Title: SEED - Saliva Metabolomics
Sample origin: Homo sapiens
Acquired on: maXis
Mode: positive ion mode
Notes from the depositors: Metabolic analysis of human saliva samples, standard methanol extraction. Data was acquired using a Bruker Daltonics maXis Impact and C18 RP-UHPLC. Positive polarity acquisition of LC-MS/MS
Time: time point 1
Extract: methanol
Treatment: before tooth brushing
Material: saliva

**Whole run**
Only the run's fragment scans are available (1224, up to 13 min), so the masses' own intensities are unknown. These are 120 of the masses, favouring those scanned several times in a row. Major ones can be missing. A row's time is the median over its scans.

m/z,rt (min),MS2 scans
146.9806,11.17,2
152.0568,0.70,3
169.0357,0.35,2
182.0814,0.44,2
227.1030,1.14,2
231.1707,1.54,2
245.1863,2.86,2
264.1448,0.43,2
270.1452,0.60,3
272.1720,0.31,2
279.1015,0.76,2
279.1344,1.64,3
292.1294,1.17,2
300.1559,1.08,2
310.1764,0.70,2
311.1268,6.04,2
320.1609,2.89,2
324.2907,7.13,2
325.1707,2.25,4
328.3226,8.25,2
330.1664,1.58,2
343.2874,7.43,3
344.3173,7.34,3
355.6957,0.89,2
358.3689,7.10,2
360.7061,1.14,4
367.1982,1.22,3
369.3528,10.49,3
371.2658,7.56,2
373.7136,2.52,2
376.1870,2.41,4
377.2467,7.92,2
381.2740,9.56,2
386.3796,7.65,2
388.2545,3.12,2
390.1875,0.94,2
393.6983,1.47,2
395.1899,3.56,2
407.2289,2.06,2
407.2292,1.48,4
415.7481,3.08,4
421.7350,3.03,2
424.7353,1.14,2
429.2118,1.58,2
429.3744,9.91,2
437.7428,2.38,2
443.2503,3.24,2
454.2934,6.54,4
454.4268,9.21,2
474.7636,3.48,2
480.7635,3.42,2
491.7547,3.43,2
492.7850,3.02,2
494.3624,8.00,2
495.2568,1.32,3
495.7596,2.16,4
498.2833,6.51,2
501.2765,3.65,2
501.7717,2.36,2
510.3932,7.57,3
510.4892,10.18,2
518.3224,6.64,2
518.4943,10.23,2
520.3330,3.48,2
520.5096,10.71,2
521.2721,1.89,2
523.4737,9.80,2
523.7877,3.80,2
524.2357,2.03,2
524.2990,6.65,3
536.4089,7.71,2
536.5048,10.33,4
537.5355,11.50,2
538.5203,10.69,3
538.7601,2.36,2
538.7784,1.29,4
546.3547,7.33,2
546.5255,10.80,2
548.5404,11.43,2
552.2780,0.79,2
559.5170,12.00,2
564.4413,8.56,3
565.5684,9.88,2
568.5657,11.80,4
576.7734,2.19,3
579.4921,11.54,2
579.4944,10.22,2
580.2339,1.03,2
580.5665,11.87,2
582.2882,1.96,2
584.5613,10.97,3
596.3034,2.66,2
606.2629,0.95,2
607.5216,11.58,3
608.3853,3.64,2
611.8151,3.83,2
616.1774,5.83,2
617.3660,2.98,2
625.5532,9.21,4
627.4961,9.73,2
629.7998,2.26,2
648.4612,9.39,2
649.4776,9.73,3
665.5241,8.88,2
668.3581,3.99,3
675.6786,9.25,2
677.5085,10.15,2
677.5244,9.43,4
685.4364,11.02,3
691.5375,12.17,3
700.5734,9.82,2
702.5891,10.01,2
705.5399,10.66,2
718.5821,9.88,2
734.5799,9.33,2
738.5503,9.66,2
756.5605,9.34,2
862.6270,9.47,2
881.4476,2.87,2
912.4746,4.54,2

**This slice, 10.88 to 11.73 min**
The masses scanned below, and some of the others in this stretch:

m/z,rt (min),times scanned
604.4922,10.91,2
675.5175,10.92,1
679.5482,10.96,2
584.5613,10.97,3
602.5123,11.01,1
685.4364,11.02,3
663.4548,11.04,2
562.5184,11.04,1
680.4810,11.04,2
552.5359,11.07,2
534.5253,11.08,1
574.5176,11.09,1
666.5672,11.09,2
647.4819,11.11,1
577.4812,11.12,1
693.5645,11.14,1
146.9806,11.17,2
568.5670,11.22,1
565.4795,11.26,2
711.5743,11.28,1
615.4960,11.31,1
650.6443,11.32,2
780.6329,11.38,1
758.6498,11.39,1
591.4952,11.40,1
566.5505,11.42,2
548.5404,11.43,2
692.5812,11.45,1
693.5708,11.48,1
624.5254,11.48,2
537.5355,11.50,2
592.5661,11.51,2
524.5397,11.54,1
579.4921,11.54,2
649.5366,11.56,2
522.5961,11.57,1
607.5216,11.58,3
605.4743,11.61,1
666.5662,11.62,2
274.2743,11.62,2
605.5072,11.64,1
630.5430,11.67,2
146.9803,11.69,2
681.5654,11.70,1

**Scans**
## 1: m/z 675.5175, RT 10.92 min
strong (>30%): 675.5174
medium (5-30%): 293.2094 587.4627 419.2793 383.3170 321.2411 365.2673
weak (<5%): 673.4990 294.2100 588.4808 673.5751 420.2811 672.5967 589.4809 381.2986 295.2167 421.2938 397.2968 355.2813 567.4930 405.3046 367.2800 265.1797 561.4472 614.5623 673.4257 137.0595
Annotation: Ion formula probably C39H72NaO7+.
Assigned peaks: 675.5174 C39H72NaO7+ precursor; 589.4809 C35H66NaO5+ (C4H6O2 lost); 421.2938 C23H42NaO5+; 419.2793 C23H40NaO5+; 397.2968 C23H41O5+; 383.3170 C23H43O4+; 381.2986 C21H42NaO4+; 365.2673 C20H38NaO4+; 321.2411 C18H34NaO3+; 293.2094 C16H30NaO3+; 265.1797 C16H25O3+; 137.0595 C8H9O2+

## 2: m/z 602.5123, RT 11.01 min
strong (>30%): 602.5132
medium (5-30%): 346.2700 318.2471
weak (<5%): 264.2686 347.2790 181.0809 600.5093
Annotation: Ion formula C36H69NNaO4+; adduct and structure open. Another ion of the same compound would help confirm this.

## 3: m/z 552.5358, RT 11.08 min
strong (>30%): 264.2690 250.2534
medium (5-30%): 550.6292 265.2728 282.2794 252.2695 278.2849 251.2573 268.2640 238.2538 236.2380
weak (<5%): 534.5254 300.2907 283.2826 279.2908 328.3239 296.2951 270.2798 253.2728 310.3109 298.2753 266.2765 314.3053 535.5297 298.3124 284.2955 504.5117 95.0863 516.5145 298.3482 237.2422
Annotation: [M+H]+ of Cer 35:1;O2, C35H69NO3 (rule-based lipid annotation). Sum composition; the individual chains are not resolved.
Assigned peaks: 534.5254 C35H68NO2+ (H2O lost); 300.2907 C18H38NO2+; 282.2794 C18H36NO+; 278.2849 C19H36N+; 268.2640 C17H34NO+; 264.2690 C18H34N+; 252.2695 C17H34N+; 250.2534 C17H32N+; 238.2538 C16H32N+; 236.2380 C16H30N+

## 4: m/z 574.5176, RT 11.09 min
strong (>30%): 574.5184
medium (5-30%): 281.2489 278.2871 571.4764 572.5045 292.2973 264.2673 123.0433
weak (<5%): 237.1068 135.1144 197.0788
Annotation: Appears at about the same time as scan 3, and together they fit one molecule, C35H69NO3, as [M+H]+ there and [M+Na]+ here. That would make the ion C35H69NNaO3+.

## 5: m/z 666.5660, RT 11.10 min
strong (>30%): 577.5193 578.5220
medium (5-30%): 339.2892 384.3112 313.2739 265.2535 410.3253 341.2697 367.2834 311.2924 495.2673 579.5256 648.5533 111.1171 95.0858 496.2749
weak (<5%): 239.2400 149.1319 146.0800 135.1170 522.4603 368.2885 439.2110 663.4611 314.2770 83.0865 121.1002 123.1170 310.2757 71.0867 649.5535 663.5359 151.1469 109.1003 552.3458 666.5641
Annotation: Likely formula C40H75NO6 ([M+H]+, ion C40H76NO6+).
Assigned peaks: 666.5641 C40H76NO6+ precursor; 577.5193 C37H69O4+ (C3H7NO2 lost); 384.3112 C22H42NO4+; 341.2697 C20H37O4+; 339.2892 C21H39O3+; 313.2739 C19H37O3+; 265.2535 C18H33O+; 135.1170 C10H15+; 111.1171 C8H15+; 95.0858 C7H11+

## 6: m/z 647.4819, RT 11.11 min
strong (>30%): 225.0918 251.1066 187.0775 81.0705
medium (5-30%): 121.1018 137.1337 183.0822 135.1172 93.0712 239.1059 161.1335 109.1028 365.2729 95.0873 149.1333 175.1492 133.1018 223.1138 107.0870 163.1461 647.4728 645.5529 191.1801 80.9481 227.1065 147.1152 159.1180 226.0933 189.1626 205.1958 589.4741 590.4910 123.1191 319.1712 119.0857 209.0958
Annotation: Ion formula probably C46H63O2+.
Assigned peaks: 319.1712 C22H23O2+; 251.1066 C17H15O2+; 227.1065 C15H15O2+; 225.0918 C15H13O2+; 205.1958 C15H25+; 191.1801 C14H23+; 175.1492 C13H19+; 161.1335 C12H17+; 159.1180 C12H15+; 149.1333 C11H17+; 137.1337 C10H17+; 135.1172 C10H15+; 133.1018 C10H13+; 121.1018 C9H13+; 119.0857 C9H11+; 81.0705 C6H9+

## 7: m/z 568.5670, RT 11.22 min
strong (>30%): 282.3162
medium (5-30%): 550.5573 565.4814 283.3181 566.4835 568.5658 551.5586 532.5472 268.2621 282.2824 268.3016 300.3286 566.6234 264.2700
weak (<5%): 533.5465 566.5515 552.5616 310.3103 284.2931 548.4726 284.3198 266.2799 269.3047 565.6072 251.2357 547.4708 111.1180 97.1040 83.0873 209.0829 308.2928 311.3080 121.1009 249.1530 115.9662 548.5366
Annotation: Ion formula C36H74NO3+; adduct and structure open.
Assigned peaks: 568.5658 C36H74NO3+ precursor; 550.5573 C36H72NO2+ (H2O lost); 532.5472 C36H70NO+ (2 H2O lost); 282.3162 C19H40N+; 268.3016 C18H38N+; 264.2700 C18H34N+

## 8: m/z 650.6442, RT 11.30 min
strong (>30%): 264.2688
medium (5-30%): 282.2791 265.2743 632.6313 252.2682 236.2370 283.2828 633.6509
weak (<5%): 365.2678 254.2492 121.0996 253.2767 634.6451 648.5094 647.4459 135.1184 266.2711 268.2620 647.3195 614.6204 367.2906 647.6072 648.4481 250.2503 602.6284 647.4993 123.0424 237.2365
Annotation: [M+H]+ of Cer 18:1;O2/24:0, C42H83NO3 (rule-based lipid annotation). Double-bond positions are not determined.
Assigned peaks: 282.2791 C18H36NO+; 264.2688 C18H34N+; 236.2370 C16H30N+

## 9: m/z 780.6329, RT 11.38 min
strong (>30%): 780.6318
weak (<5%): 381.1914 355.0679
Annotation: Ion formula C44H87NNaO8+; adduct and structure open. Another ion of the same compound would help confirm this.

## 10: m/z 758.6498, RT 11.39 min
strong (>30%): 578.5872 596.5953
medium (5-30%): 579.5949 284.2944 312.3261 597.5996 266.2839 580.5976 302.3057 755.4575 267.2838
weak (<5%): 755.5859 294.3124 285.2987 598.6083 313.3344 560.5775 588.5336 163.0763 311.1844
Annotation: Probably HexCer 38:0;O2, C44H87NO8, as [M+H]+.
Assigned peaks: 578.5872 C38H76NO2+; 312.3261 C20H42NO+; 302.3057 C18H40NO2+; 266.2839 C18H36N+

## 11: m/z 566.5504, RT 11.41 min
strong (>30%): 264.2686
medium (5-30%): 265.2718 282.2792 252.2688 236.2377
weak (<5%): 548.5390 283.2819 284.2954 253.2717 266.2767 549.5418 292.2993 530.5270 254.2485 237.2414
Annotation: The fragments point to ceramide: Cer 18:1;O2/18:0, C36H71NO3, [M+H]+. Double-bond positions are not determined.
Assigned peaks: 282.2792 C18H36NO+; 264.2686 C18H34N+; 252.2688 C17H34N+; 236.2377 C16H30N+

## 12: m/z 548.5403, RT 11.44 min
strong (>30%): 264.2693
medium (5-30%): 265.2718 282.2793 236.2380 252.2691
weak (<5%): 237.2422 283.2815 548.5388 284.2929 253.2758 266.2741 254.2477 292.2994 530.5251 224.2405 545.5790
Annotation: Appears at about the same time as scan 11, and the two masses fit one molecule, C36H71NO3, as [M+H]+ there and [M+H-H2O]+ here. Lipid: Cer 18:1;O2/18:0 (C36H71NO3, [M+H-H2O]+).
Assigned peaks: 548.5388 C36H70NO2+ precursor; 282.2793 C18H36NO+; 264.2693 C18H34N+; 252.2691 C17H34N+; 236.2380 C16H30N+

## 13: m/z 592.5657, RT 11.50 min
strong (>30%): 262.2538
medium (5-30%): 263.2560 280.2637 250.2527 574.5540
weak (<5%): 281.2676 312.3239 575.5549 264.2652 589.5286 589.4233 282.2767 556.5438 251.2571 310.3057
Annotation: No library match. Tentative formulas, best first: C38H74NO3+ 0.84. If right, neutral C38H73NO3, [M+H]+. Assuming C38H74NO3+: fragments: 280.2637 C18H34NO+, 262.2538 C18H32N+, 250.2527 C17H32N+.

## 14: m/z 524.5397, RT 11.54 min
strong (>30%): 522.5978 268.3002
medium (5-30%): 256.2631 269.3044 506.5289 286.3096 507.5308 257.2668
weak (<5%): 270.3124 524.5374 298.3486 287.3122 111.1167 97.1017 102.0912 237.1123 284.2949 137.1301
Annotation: Likely formula C34H69NO2 ([M+H]+, ion C34H70NO2+).

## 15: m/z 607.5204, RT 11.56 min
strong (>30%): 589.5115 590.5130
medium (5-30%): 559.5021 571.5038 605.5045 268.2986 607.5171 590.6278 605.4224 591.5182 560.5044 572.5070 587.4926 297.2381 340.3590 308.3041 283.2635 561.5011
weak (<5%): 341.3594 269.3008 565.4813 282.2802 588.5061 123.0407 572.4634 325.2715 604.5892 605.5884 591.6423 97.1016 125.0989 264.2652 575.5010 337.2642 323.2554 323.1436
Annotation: Likely inorganic or metal-containing ion.

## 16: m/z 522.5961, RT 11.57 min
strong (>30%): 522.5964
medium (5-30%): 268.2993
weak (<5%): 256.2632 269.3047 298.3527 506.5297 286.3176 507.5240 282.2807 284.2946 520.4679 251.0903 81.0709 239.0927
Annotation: Ion formula probably C36H76N+. A better scan would help confirm this.

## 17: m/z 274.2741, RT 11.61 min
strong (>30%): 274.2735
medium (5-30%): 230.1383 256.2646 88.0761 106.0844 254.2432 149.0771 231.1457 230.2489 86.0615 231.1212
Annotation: Ion formula C16H36NO2+; adduct and structure open. A better scan would help confirm this.

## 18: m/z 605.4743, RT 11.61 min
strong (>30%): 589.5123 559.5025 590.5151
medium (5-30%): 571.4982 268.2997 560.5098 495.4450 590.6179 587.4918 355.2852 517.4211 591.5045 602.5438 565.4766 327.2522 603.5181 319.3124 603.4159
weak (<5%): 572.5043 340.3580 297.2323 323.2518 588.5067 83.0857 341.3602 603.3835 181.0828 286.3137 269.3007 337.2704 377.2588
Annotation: Ion formula probably C35H66NaO6+. The call may need more than this one scan. Some main peaks are unassigned, so the spectrum may be mixed.

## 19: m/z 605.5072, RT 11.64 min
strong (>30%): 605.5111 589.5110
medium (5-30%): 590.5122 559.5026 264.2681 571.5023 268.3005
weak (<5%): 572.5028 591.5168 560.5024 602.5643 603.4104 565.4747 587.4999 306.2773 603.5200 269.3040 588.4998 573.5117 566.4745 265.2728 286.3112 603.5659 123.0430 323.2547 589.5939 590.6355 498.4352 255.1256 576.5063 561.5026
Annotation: Likely inorganic or metal-containing ion.

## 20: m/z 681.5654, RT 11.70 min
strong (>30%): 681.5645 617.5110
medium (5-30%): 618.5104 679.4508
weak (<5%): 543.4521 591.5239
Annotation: Likely inorganic or metal-containing ion.

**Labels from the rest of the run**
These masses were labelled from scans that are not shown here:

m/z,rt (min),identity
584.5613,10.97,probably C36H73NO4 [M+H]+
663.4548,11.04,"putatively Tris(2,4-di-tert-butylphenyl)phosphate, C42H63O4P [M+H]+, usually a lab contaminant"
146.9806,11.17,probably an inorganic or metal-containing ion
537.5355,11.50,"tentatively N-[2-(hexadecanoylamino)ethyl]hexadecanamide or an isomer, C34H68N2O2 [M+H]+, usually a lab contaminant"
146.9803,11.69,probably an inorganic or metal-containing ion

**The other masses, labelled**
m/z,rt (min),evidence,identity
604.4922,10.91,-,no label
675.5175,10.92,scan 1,tentatively C39H72NaO7+
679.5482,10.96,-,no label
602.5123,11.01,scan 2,probably C36H69NNaO4+
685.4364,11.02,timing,"probably [M+Na]+ of the molecule that gives 663.4548 (putatively Tris(2,4-di-tert-butylphenyl)phosphate), usually a lab contaminant"
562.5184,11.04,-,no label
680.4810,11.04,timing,"probably [M+NH4]+ of the molecule that gives 663.4548 (putatively Tris(2,4-di-tert-butylphenyl)phosphate), usually a lab contaminant"
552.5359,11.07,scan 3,"Cer 35:1;O2, C35H69NO3 [M+H]+"
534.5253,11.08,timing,probably [M+H-H2O]+ of the molecule that gives 552.5359 (Cer 35:1;O2)
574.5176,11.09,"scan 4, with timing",probably [M+Na]+ of the molecule that gives 552.5359 (Cer 35:1;O2)
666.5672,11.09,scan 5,probably C40H75NO6 [M+H]+
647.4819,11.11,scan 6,tentatively C46H63O2+
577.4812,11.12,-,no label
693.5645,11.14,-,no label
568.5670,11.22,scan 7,C36H74NO3+
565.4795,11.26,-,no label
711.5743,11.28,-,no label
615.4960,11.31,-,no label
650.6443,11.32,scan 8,"Cer 18:1;O2/24:0, C42H83NO3 [M+H]+"
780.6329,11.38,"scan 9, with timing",probably [M+Na]+ of the molecule that gives 758.6498 (likely HexCer 38:0;O2)
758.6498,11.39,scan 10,"likely HexCer 38:0;O2, C44H87NO8 [M+H]+"
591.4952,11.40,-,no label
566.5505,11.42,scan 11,"Cer 18:1;O2/18:0, C36H71NO3 [M+H]+"
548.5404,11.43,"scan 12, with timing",probably [M+H-H2O]+ of the molecule that gives 566.5505 (Cer 18:1;O2/18:0)
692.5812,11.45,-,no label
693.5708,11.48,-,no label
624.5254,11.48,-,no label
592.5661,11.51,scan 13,no label
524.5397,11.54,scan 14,probably C34H69NO2 [M+H]+
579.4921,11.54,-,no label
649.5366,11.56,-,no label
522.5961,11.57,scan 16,tentatively C36H76N+
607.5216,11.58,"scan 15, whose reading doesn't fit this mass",no label
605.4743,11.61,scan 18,tentatively C35H66NaO6+ (the spectrum may be mixed)
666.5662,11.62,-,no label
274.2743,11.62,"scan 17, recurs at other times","probably C16H36NO2+ (perhaps background, or a peak's tail)"
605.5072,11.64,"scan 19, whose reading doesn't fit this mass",no label
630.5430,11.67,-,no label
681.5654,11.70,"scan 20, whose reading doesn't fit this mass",no label

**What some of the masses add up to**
- At 11.04 min, 3 masses probably come from one molecule, putatively Tris(2,4-di-tert-butylphenyl)phosphate (C42H63O4P), usually a lab contaminant: 663.4548 [M+H]+, 685.4364 [M+Na]+ and 680.4810 [M+NH4]+.
- At 11.07 min, 3 masses probably come from one molecule, Cer 35:1;O2 (C35H69NO3): 552.5359 [M+H]+, 574.5176 [M+Na]+ and 534.5253 [M+H-H2O]+.
- At 11.39 min, 2 masses probably come from one molecule, likely HexCer 38:0;O2 (C44H87NO8): 758.6498 [M+H]+ and 780.6329 [M+Na]+.
- At 11.42 min, 2 masses probably come from one molecule, Cer 18:1;O2/18:0 (C36H71NO3): 566.5505 [M+H]+ and 548.5404 [M+H-H2O]+.